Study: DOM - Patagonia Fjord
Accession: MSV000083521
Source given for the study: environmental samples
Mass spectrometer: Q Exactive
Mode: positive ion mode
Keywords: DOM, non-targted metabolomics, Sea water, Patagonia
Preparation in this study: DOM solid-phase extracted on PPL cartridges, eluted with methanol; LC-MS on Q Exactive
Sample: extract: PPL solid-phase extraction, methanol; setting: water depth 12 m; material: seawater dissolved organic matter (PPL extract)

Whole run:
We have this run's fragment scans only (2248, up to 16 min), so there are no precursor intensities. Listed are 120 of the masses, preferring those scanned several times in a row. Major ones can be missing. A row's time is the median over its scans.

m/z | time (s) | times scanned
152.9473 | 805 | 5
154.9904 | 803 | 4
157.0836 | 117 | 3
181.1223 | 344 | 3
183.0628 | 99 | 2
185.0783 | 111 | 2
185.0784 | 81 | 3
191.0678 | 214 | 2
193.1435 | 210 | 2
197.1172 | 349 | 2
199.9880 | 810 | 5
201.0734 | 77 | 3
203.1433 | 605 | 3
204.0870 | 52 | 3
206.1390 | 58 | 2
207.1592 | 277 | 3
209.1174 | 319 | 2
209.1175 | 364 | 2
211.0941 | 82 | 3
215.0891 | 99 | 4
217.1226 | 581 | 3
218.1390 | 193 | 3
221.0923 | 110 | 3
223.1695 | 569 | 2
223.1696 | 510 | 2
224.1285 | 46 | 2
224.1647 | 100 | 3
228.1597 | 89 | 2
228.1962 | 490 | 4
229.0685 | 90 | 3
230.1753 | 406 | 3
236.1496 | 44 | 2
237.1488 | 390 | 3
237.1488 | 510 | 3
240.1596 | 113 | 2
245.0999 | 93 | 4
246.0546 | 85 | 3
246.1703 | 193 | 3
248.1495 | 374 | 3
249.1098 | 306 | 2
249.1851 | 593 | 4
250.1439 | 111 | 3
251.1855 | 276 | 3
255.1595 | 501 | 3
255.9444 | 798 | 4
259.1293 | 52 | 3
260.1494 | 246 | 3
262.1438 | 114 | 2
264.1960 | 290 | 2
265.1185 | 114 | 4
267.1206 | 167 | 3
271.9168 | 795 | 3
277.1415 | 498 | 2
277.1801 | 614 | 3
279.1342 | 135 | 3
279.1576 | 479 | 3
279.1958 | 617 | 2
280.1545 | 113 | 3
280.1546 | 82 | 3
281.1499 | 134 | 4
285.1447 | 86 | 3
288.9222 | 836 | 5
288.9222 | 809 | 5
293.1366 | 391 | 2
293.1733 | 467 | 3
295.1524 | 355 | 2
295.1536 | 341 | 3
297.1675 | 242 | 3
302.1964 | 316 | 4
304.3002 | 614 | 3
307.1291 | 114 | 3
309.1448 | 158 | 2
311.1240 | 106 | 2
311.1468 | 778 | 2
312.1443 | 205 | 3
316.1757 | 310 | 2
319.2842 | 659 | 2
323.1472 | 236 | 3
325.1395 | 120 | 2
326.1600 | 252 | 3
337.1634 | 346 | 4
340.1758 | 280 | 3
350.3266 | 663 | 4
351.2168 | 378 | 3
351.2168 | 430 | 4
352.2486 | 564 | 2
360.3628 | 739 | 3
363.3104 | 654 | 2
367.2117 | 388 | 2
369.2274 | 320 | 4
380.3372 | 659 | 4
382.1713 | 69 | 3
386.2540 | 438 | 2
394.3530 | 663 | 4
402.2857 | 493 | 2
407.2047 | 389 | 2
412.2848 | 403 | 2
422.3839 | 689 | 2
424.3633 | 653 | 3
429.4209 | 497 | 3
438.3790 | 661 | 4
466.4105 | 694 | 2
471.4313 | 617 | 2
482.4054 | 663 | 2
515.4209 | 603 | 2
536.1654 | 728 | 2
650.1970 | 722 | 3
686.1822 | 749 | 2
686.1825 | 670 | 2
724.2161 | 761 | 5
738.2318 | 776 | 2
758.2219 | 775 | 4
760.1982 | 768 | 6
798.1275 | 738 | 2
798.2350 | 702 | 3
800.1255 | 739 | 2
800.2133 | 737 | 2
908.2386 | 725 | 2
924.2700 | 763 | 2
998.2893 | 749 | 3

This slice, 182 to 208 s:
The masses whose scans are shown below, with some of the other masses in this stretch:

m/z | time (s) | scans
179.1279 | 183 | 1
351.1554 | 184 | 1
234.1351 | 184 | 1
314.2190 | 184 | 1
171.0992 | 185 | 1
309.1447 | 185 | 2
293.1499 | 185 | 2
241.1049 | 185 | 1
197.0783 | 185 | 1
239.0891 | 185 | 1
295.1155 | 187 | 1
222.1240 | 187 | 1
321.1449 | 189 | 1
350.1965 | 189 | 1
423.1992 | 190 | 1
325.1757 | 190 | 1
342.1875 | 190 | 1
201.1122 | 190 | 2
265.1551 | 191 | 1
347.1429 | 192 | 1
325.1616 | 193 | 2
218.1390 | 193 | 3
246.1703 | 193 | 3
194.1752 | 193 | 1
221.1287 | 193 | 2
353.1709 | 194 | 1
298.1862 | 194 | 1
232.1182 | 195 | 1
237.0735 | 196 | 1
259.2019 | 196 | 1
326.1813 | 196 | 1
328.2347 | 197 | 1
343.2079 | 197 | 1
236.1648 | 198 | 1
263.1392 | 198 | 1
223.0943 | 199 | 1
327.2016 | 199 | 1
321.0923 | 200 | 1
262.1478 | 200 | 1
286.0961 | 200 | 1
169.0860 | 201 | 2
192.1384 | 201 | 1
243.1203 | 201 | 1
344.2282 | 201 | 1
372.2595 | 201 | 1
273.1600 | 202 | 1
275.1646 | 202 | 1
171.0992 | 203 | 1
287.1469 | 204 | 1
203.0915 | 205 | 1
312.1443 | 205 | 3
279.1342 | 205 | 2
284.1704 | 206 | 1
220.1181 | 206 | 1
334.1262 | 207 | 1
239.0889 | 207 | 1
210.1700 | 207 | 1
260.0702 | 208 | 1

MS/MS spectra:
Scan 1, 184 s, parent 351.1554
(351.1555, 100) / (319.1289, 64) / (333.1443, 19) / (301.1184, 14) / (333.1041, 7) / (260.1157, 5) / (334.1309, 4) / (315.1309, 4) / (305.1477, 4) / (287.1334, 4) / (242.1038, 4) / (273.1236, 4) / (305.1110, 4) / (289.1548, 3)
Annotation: Best ion formula, uncertain: C17H23N2O6+. Confidence 0.85.
Peaks:
- m/z 273.1236 C15H17N2O3+ (loss of C2H6O3)
- m/z 289.1548 C16H21N2O3+ (loss of CH2O3)
- m/z 301.1184 C16H17N2O4+
- m/z 319.1289 C16H19N2O5+ (loss of CH4O)
- m/z 333.1443 C17H21N2O5+ (loss of H2O)
- m/z 351.1555 C17H23N2O6+ precursor

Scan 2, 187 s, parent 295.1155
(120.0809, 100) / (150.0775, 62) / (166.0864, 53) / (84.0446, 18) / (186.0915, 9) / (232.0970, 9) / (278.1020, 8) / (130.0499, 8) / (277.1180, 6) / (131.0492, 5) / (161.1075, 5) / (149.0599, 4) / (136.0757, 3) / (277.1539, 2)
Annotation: Formula candidates: C11H15N6O4+, score 0.11. Small ions: 166.0864 C9H12NO2+, 150.0775 C6H8N5+, 130.0499 C5H8NO3+, 120.0809 C8H10N+, 84.0446 C4H6NO+. Possible markers: 120.0809 (phenylalanine immonium), 84.0446 (glutamate or glutamine fragment).

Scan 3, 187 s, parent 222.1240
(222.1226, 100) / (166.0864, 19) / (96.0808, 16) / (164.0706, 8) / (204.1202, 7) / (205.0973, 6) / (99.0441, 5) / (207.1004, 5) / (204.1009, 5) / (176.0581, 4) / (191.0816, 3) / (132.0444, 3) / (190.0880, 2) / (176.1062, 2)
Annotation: Composition C11H16N3O2+; not identified further. Confidence 0.91.
Peaks:
- m/z 96.0808 C6H10N+
- m/z 99.0441 C5H7O2+
- m/z 132.0444 C8H6NO+ (loss of C3H10N2O)
- m/z 164.0706 C9H10NO2+ (loss of C2H6N2)
- m/z 166.0864 C9H12NO2+ (loss of C2H4N2)
- m/z 176.0581 C9H8N2O2+•
- m/z 191.0816 C10H11N2O2+ (loss of CH5N)
- m/z 205.0973 C11H13N2O2+ (loss of NH3)
- m/z 207.1004 C10H13N3O2+•
- m/z 222.1226 C11H16N3O2+ precursor

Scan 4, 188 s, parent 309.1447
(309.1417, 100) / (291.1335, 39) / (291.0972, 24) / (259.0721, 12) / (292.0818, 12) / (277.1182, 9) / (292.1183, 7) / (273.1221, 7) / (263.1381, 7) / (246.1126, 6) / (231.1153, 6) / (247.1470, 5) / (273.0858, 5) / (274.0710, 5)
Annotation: Precursor loses NH3 to 292.1183, H2O to 291.1335, CH4O to 277.1182, CH2O2 to 263.1381.

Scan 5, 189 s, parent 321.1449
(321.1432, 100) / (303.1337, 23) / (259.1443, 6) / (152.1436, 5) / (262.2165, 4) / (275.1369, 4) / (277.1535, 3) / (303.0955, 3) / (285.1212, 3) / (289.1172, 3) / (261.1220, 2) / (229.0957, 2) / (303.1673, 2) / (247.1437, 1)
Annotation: Composition C16H21N2O5+; not identified further. Confidence 1.00.
Peaks:
- m/z 152.1436 C10H18N+
- m/z 247.1437 C14H19N2O2+ (loss of C2H2O3)
- m/z 259.1443 C15H19N2O2+ (loss of CH2O3)
- m/z 303.1337 C16H19N2O4+ (loss of H2O)
- m/z 321.1432 C16H21N2O5+ precursor

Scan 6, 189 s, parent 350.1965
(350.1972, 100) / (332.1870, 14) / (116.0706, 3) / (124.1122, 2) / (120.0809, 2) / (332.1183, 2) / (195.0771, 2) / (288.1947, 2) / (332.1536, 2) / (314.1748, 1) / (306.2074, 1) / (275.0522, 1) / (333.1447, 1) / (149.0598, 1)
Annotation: Composition C19H28NO5+; not identified further.

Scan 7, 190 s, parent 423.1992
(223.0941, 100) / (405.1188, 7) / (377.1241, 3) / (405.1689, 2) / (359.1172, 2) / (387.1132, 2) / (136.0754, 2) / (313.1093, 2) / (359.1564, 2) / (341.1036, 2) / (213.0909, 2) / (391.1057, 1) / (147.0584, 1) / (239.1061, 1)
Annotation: Best ion formula, uncertain: C20H32NaO8+. Confidence 0.88.
Peaks:
- m/z 223.0941 C10H16NaO4+

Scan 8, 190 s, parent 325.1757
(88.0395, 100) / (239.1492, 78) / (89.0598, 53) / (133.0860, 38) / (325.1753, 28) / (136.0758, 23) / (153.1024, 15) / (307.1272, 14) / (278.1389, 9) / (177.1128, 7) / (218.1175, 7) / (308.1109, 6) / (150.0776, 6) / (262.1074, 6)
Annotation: Best ion formula, uncertain: C16H25N2O5+. The call may need more than this one scan. Confidence 0.61.
Peaks:
- m/z 88.0395 C3H6NO2+
- m/z 89.0598 C4H9O2+
- m/z 133.0860 C6H13O3+
- m/z 136.0758 C8H10NO+
- m/z 153.1024 C8H13N2O+
- m/z 177.1128 C8H17O4+
- m/z 218.1175 C13H16NO2+
- m/z 262.1074 C14H16NO4+
- m/z 278.1389 C15H20NO4+ (loss of CH5NO)
- m/z 325.1753 C16H25N2O5+ precursor

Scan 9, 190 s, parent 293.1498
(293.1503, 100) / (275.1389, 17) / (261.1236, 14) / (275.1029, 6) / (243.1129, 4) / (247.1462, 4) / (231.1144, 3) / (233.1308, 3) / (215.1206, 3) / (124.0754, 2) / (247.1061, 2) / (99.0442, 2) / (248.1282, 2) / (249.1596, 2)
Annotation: Ion C15H21N2O4+, likely [M+H]+ of C15H20N2O4; structure open. Confidence 0.80.
Peaks:
- m/z 99.0442 C5H7O2+
- m/z 124.0754 C7H10NO+
- m/z 243.1129 C14H15N2O2+
- m/z 248.1282 C14H18NO3+ (loss of CH3NO)
- m/z 249.1596 C14H21N2O2+ (loss of CO2)
- m/z 261.1236 C14H17N2O3+ (loss of CH4O)
- m/z 275.1389 C15H19N2O3+ (loss of H2O)
- m/z 293.1503 C15H21N2O4+ precursor

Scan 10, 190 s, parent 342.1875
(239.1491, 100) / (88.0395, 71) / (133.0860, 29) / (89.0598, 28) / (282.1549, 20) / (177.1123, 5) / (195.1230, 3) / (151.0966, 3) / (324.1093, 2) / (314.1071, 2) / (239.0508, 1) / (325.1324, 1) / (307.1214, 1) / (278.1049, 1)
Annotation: Best ion formula, uncertain: C12H28N3O8+. Confidence 0.69.
Peaks:
- m/z 88.0395 C3H6NO2+
- m/z 89.0598 C4H9O2+
- m/z 133.0860 C6H13O3+
- m/z 177.1123 C8H17O4+
- m/z 239.1491 C10H23O6+
- m/z 282.1549 C11H24NO7+ (loss of CH4N2O)

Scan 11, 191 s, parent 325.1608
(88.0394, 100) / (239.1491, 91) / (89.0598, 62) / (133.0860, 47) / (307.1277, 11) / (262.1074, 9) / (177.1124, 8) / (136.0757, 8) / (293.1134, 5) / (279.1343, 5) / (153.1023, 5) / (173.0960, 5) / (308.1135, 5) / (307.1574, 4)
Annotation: Best ion formula, uncertain: C12H25N2O8+. Confidence 0.61.
Peaks:
- m/z 88.0394 C3H6NO2+
- m/z 89.0598 C4H9O2+
- m/z 133.0860 C6H13O3+
- m/z 136.0757 C8H10NO+
- m/z 153.1023 C8H13N2O+
- m/z 177.1124 C8H17O4+
- m/z 239.1491 C10H23O6+ (loss of C2H2N2O2)

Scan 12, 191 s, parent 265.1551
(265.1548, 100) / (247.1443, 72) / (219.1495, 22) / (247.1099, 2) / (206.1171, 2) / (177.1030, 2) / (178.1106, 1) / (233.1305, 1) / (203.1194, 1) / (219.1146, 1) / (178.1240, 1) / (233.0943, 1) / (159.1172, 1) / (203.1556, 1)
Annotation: Ion C14H21N2O3+, likely [M+H]+ of C14H20N2O3; structure open. Confidence 0.95.
Peaks:
- m/z 219.1495 C13H19N2O+ (loss of CH2O2)
- m/z 247.1443 C14H19N2O2+ (loss of H2O)
- m/z 265.1548 C14H21N2O3+ precursor

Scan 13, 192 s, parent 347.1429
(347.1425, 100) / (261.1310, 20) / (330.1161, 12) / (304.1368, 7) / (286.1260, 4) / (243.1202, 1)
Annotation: Formula candidates: C18H23N2O3S+, score 0.55; C12H24N2NaO8+, score 0.45. If right, neutral C18H22N2O3S, [M+H]+. Assuming C18H23N2O3S+: peaks explained: 330.1161 C18H20NO3S+, 304.1368 C17H22NO2S+, 286.1260 C17H20NOS+, 261.1310 C16H21OS+. Precursor loses NH3 to 330.1161, HNCO to 304.1368.

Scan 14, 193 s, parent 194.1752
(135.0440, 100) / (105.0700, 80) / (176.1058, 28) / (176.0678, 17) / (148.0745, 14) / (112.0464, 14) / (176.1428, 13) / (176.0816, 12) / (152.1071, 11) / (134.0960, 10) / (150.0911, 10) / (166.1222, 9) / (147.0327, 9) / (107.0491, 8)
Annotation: Unknown.

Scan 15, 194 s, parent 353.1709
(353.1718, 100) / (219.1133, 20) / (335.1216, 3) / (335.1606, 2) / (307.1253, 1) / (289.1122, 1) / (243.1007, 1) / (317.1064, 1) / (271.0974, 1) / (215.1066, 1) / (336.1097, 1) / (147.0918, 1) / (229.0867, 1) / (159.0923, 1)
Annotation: Best ion formula, uncertain: C17H25N2O6+. Another ion of the same compound would help confirm this. Confidence 0.70.
Peaks:
- m/z 219.1133 C12H15N2O2+
- m/z 243.1007 C15H15O3+
- m/z 271.0974 C16H15O4+
- m/z 335.1606 C17H23N2O5+ (loss of H2O)
- m/z 353.1718 C17H25N2O6+ precursor

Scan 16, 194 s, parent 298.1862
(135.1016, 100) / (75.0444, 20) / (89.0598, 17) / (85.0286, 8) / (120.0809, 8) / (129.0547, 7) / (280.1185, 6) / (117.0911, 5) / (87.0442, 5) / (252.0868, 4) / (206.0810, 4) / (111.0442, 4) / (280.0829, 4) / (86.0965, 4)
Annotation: Ion C12H28NO7+, likely [M+NH4]+ of C12H24O7; structure open. Confidence 0.96.
Peaks:
- m/z 75.0444 C3H7O2+
- m/z 85.0286 C4H5O2+
- m/z 87.0442 C4H7O2+
- m/z 89.0598 C4H9O2+
- m/z 117.0911 C6H13O2+
- m/z 129.0547 C6H9O3+
- m/z 135.1016 C6H15O3+

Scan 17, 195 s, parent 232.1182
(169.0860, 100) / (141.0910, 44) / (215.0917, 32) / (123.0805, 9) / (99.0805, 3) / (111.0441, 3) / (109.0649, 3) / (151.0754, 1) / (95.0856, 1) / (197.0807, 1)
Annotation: Composition C10H18NO5+; not identified further. Confidence 1.00.
Peaks:
- m/z 141.0910 C8H13O2+ (loss of C2H5NO3)
- m/z 169.0860 C9H13O3+ (loss of CH5NO2)
- m/z 215.0917 C10H15O5+ (loss of NH3)

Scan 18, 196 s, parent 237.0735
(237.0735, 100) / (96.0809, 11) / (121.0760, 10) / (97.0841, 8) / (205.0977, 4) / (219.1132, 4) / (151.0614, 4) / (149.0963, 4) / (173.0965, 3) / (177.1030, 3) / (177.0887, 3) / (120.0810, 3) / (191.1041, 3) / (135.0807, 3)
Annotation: Small ions: 151.0614 C6H7N4O+, 135.0807 C9H11O+, 121.0760 C7H9N2+.

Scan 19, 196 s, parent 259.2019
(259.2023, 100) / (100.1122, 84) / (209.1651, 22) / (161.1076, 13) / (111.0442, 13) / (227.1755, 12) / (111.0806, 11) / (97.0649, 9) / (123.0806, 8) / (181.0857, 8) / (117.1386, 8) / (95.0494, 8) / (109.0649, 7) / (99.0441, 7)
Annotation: Ion C13H27N2O3+, likely [M+H]+ of C13H26N2O3; structure open. Confidence 0.90. Likely class: Fatty Acyls.
Peaks:
- m/z 95.0494 C6H7O+
- m/z 97.0649 C6H9O+
- m/z 99.0441 C5H7O2+
- m/z 100.1122 C6H14N+
- m/z 109.0649 C7H9O+
- m/z 111.0442 C6H7O2+
- m/z 111.0806 C7H11O+
- m/z 117.1386 C6H17N2+
- m/z 161.1076 C10H13N2+
- m/z 209.1651 C12H21N2O+
- m/z 227.1755 C12H23N2O2+ (loss of CH4O)
- m/z 259.2023 C13H27N2O3+ precursor
Ranked candidates for C13H26N2O3 [M+H]+:
- 0.45 methyl 6-(6-aminohexylamino)-6-oxohexanoate, COC(=O)CCCCC(=O)NCCCCCCN
- 0.18 7-(6-aminohexylamino)-7-oxoheptanoic acid, NCCCCCCNC(=O)CCCCCC(=O)O
- 0.37 none of these

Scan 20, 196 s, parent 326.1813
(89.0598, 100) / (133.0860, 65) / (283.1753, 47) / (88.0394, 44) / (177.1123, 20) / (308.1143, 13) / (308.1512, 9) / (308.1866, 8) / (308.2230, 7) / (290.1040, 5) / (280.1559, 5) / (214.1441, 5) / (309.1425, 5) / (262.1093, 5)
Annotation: Likely NC(=O)OCCOCCOCCOCCOCCOCCO (C13H27NO8, [M+H]+). Confidence 0.71. Likely class: Carboxylic acids and derivatives.
Peaks:
- m/z 88.0394 C3H6NO2+
- m/z 89.0598 C4H9O2+ (*CCOCCO)
- m/z 133.0860 C6H13O3+ (*CCOCCOCCO)
- m/z 177.1123 C8H17O4+ (*CCOCCOCCOCCO)
- m/z 214.1441 C11H20NO3+
- m/z 283.1753 C12H27O7+ (loss of HNCO)
Ranked candidates for C13H27NO8 [M+H]+:
- 0.71 NC(=O)OCCOCCOCCOCCOCCOCCO
- 0.29 none of these

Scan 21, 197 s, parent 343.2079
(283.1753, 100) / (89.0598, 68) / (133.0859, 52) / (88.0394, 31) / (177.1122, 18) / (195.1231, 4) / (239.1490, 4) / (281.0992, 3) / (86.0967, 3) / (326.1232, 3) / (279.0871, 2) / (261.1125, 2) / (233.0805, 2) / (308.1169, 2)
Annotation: Appears at about the same time as scan 20, and together they fit one molecule, C13H27NO8, as [M+H]+ there and [M+NH4]+ here. [M+NH4]+ of C13H27NO8; best candidate, uncertain: NC(=O)OCCOCCOCCOCCOCCOCCO. Confidence 0.61. Likely class: Carboxylic acids and derivatives.
Peaks:
- m/z 88.0394 C3H6NO2+
- m/z 89.0598 C4H9O2+
- m/z 133.0859 C6H13O3+
- m/z 177.1122 C8H17O4+
- m/z 195.1231 C8H19O5+
- m/z 283.1753 C12H27O7+ (loss of CH4N2O)
Ranked candidates for C13H27NO8 [M+NH4]+:
- 0.61 NC(=O)OCCOCCOCCOCCOCCOCCO
- 0.39 none of these

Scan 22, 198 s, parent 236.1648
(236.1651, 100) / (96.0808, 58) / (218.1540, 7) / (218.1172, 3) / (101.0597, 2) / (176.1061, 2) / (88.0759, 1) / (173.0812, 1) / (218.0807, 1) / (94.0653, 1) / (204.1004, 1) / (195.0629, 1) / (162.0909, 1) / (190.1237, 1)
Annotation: Composition C14H22NO2+; not identified further. Confidence 0.96.
Peaks:
- m/z 96.0808 C6H10N+
- m/z 218.1540 C14H20NO+ (loss of H2O)
- m/z 236.1651 C14H22NO2+ precursor

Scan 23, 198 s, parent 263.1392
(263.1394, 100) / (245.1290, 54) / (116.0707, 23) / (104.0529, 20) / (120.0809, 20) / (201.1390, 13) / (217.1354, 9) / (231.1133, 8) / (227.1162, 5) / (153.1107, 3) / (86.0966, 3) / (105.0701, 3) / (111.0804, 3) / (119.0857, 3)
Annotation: Composition C14H19N2O3+; not identified further. Confidence 0.99.
Peaks:
- m/z 86.0966 C5H12N+
- m/z 105.0701 C8H9+
- m/z 111.0804 C7H11O+
- m/z 116.0707 C5H10NO2+
- m/z 119.0857 C9H11+
- m/z 120.0809 C8H10N+
- m/z 201.1390 C13H17N2+ (loss of CH2O3)
- m/z 231.1133 C13H15N2O2+ (loss of CH4O)
- m/z 245.1290 C14H17N2O2+ (loss of H2O)
- m/z 263.1394 C14H19N2O3+ precursor

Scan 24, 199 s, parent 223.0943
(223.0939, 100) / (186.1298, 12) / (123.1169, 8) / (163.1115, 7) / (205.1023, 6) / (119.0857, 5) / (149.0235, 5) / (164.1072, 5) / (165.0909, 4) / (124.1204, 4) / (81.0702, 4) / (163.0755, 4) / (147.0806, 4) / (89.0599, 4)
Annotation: Ion C10H16NaO4+, likely [M+Na]+ of C10H16O4; structure open. Another ion of the same compound would help confirm this. Confidence 0.85.
Peaks:
- m/z 81.0702 C6H9+
- m/z 89.0599 C4H9O2+
- m/z 119.0857 C9H11+
- m/z 147.0806 C10H11O+
- m/z 163.0755 C10H11O2+
- m/z 165.0909 C10H13O2+
- m/z 223.0939 C10H16NaO4+ precursor

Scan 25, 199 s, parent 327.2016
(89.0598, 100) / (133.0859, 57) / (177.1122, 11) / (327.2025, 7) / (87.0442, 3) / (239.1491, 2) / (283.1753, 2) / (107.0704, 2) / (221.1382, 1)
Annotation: Composition C14H31O8+; not identified further. Confidence 1.00. Likely class: Organooxygen compounds.
Peaks:
- m/z 89.0598 C4H9O2+
- m/z 133.0859 C6H13O3+
- m/z 177.1122 C8H17O4+
- m/z 327.2025 C14H31O8+ precursor

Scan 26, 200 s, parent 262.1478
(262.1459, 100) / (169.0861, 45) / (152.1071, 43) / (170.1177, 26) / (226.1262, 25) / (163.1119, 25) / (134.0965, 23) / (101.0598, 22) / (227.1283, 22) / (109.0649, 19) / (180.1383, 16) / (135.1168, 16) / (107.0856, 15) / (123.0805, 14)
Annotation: Formula candidates: C12H24NO3S+, score 0.86. If right, neutral C12H23NO3S, [M+H]+. Assuming C12H24NO3S+: fragments: 226.1262 C12H20NOS+, 180.1383 C11H18NO+, 170.1177 C9H16NO2+, 169.0861 C9H13O3+, 163.1119 C11H15O+, 152.1071 C9H14NO+, 135.1168 C10H15+, 134.0965 C9H12N+, 109.0649 C7H9O+, 107.0856 C8H11+, 101.0598 C5H9O2+. Precursor loses 2 H2O to 226.1262.

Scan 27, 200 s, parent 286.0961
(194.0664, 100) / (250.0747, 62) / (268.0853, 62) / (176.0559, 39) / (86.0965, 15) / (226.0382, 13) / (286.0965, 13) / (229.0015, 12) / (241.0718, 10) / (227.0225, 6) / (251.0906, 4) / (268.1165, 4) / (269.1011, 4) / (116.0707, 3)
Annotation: Formula candidates: C9H20NO7S+, score 0.58. If right, neutral C9H19NO7S, [M+H]+. Assuming C9H20NO7S+: assigned ions: 268.0853 C9H18NO6S+, 250.0747 C9H16NO5S+, 227.0225 C6H11O7S+, 226.0382 C6H12NO6S+, 194.0664 C6H12NO6+, 176.0559 C6H10NO5+, 86.0965 C5H12N+. Precursor loses H2O to 268.0853, 2 H2O to 250.0747.

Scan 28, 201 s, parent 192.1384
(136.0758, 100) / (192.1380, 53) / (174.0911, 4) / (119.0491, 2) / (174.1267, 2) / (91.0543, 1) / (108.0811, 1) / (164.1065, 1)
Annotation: Ion C12H18NO+, likely [M+H]+ of C12H17NO; structure open. Confidence 0.82.
Peaks:
- m/z 136.0758 C8H10NO+ (loss of C4H8)
- m/z 192.1380 C12H18NO+ precursor

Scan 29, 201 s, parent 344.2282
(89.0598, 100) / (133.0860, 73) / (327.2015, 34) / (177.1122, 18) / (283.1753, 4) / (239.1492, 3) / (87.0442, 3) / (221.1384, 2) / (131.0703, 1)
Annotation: [M+NH4]+ of C14H30O8: heptaethylene glycol, OCCOCCOCCOCCOCCOCCOCCO. Confidence 0.96.
Peaks:
- m/z 89.0598 C4H9O2+ (*CCOCCO)
- m/z 133.0860 C6H13O3+ (*CCOCCOCCO)
- m/z 177.1122 C8H17O4+ (*CCOCCOCCOCCO)
- m/z 327.2015 C14H31O8+ (loss of NH3)
Ranked candidates for C14H30O8 [M+NH4]+:
- 0.96 heptaethylene glycol, OCCOCCOCCOCCOCCOCCOCCO
- 0.04 none of these

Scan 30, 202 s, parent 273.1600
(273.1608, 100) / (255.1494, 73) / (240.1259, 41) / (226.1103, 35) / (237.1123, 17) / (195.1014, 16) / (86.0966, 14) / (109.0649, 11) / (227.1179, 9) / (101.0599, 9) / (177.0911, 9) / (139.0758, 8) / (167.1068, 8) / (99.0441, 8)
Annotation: Ion C16H21N2O2+, likely [M+H]+ of C16H20N2O2; structure open. Confidence 0.83.
Peaks:
- m/z 86.0966 C5H12N+
- m/z 99.0441 C5H7O2+
- m/z 101.0599 C5H9O2+
- m/z 109.0649 C7H9O+
- m/z 139.0758 C8H11O2+
- m/z 167.1068 C10H15O2+
- m/z 177.0911 C11H13O2+ (loss of C5H8N2)
- m/z 226.1103 C14H14N2O+•
- m/z 227.1179 C14H15N2O+ (loss of C2H6O)
- m/z 240.1259 C15H16N2O+•
- m/z 255.1494 C16H19N2O+ (loss of H2O)
- m/z 273.1608 C16H21N2O2+ precursor

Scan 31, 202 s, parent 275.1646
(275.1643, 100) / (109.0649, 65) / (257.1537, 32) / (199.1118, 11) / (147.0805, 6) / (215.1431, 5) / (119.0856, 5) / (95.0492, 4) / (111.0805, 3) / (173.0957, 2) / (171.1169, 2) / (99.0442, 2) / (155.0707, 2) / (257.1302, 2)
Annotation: Composition C17H23O3+; not identified further. Confidence 1.00.
Peaks:
- m/z 95.0492 C6H7O+
- m/z 109.0649 C7H9O+
- m/z 111.0805 C7H11O+
- m/z 119.0856 C9H11+
- m/z 147.0805 C10H11O+
- m/z 199.1118 C14H15O+ (loss of C3H8O2)
- m/z 215.1431 C15H19O+ (loss of C2H4O2)
- m/z 257.1537 C17H21O2+ (loss of H2O)
- m/z 275.1643 C17H23O3+ precursor

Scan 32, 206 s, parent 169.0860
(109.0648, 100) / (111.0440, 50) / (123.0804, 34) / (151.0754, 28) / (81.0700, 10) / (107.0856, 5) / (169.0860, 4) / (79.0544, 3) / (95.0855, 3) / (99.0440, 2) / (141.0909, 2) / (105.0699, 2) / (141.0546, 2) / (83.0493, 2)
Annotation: Level 3: related to the [M+H-H2O]+ ion of 3-hydroxy-4,6-nonadienoic acid, CCC=CC=CC(O)CC(=O)O, with +O (+15.9949 Da). Ion formula C9H13O3+. The link is tentative.
Peaks:
- m/z 79.0544 C6H7+ (loss of C3H6O3)
- m/z 81.0700 C6H9+ (loss of C3H4O3)
- m/z 83.0493 C5H7O+ (loss of C4H6O2)
- m/z 99.0440 C5H7O2+ (loss of C4H6O)
- m/z 105.0699 C8H9+ (loss of CH2O2 + H2O)
- m/z 107.0856 C8H11+ (loss of CH2O3)
- m/z 109.0648 C7H9O+ (loss of C2H4O2)
- m/z 111.0440 C6H7O2+ (loss of C3H6O)
- m/z 151.0754 C9H11O2+ (loss of H2O)
- m/z 169.0860 C9H13O3+ precursor

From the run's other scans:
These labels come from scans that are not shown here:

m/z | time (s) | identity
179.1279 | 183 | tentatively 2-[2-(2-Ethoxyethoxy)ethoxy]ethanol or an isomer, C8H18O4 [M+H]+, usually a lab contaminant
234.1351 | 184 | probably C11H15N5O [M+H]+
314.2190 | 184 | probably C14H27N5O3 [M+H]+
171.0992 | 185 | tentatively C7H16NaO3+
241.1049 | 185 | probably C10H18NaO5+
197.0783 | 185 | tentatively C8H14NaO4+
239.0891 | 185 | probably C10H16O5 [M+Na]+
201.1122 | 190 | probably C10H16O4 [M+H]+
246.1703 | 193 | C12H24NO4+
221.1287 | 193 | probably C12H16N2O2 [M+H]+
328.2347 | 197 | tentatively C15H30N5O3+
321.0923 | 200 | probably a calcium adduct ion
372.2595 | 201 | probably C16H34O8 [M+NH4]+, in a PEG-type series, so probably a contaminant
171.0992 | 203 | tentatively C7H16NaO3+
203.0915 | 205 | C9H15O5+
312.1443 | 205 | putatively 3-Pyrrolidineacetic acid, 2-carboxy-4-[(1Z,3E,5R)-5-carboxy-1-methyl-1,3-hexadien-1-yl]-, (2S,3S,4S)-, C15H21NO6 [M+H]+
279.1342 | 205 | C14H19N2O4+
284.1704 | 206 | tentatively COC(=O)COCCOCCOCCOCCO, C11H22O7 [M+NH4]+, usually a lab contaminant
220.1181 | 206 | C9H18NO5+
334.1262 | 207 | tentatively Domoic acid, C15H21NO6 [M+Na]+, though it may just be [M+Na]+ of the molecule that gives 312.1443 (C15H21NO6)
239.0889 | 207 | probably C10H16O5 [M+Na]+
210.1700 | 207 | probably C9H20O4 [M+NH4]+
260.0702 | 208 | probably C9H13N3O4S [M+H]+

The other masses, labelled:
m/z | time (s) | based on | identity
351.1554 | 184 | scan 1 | tentatively C17H23N2O6+
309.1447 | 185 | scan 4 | unlabelled
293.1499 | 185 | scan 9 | probably C15H20N2O4 [M+H]+
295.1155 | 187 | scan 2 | unlabelled
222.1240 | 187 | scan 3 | C11H16N3O2+
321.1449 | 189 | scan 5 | C16H21N2O5+
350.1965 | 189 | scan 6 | probably C19H28NO5+
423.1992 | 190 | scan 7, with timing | probably [2M+Na]+ of the molecule that gives 201.1122 (C10H16O4)
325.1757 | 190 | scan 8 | tentatively C16H25N2O5+
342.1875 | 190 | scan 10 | tentatively C12H28N3O8+
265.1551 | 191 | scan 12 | probably C14H20N2O3 [M+H]+
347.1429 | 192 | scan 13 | unlabelled
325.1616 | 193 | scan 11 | tentatively C12H25N2O8+
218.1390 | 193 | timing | probably [M+NH4]+ of the molecule that gives 201.1122 (C10H16O4)
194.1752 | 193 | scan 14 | unlabelled
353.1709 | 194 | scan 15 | tentatively C17H25N2O6+
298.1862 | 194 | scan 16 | probably C12H24O7 [M+NH4]+
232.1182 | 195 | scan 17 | C10H18NO5+
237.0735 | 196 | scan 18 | unlabelled
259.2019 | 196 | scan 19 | probably C13H26N2O3 [M+H]+
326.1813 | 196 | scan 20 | likely NC(=O)OCCOCCOCCOCCOCCOCCO, C13H27NO8 [M+H]+, usually a lab contaminant
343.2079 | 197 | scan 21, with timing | probably [M+NH4]+ of the molecule that gives 326.1813 (likely NC(=O)OCCOCCOCCOCCOCCOCCO), usually a lab contaminant
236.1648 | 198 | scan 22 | C14H22NO2+
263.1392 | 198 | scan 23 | C14H19N2O3+
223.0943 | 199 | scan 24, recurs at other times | probably C10H16O4 [M+Na]+ (perhaps background, or a peak's tail)
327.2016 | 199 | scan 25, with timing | probably [M+H]+ of the molecule that gives 344.2282 (heptaethylene glycol), usually a lab contaminant
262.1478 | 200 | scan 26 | unlabelled
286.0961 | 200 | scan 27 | unlabelled
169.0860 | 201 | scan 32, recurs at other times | C9H13O3+ (perhaps background, or a peak's tail)
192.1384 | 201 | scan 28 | probably C12H17NO [M+H]+
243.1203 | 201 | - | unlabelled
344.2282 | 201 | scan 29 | heptaethylene glycol, C14H30O8 [M+NH4]+, usually a lab contaminant
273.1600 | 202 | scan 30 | probably C16H20N2O2 [M+H]+
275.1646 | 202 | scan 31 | C17H23O3+
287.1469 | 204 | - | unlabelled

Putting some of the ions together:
- At 190 s, 3 masses probably come from one molecule, C10H16O4: 201.1122 [M+H]+, 218.1390 [M+NH4]+ and 423.1992 [2M+Na]+.
- At 196 s, 2 masses probably come from one molecule, likely NC(=O)OCCOCCOCCOCCOCCOCCO (C13H27NO8), usually a lab contaminant: 326.1813 [M+H]+ and 343.2079 [M+NH4]+.
- At 201 s, 2 masses probably come from one molecule, heptaethylene glycol (C14H30O8), usually a lab contaminant: 344.2282 [M+NH4]+ and 327.2016 [M+H]+.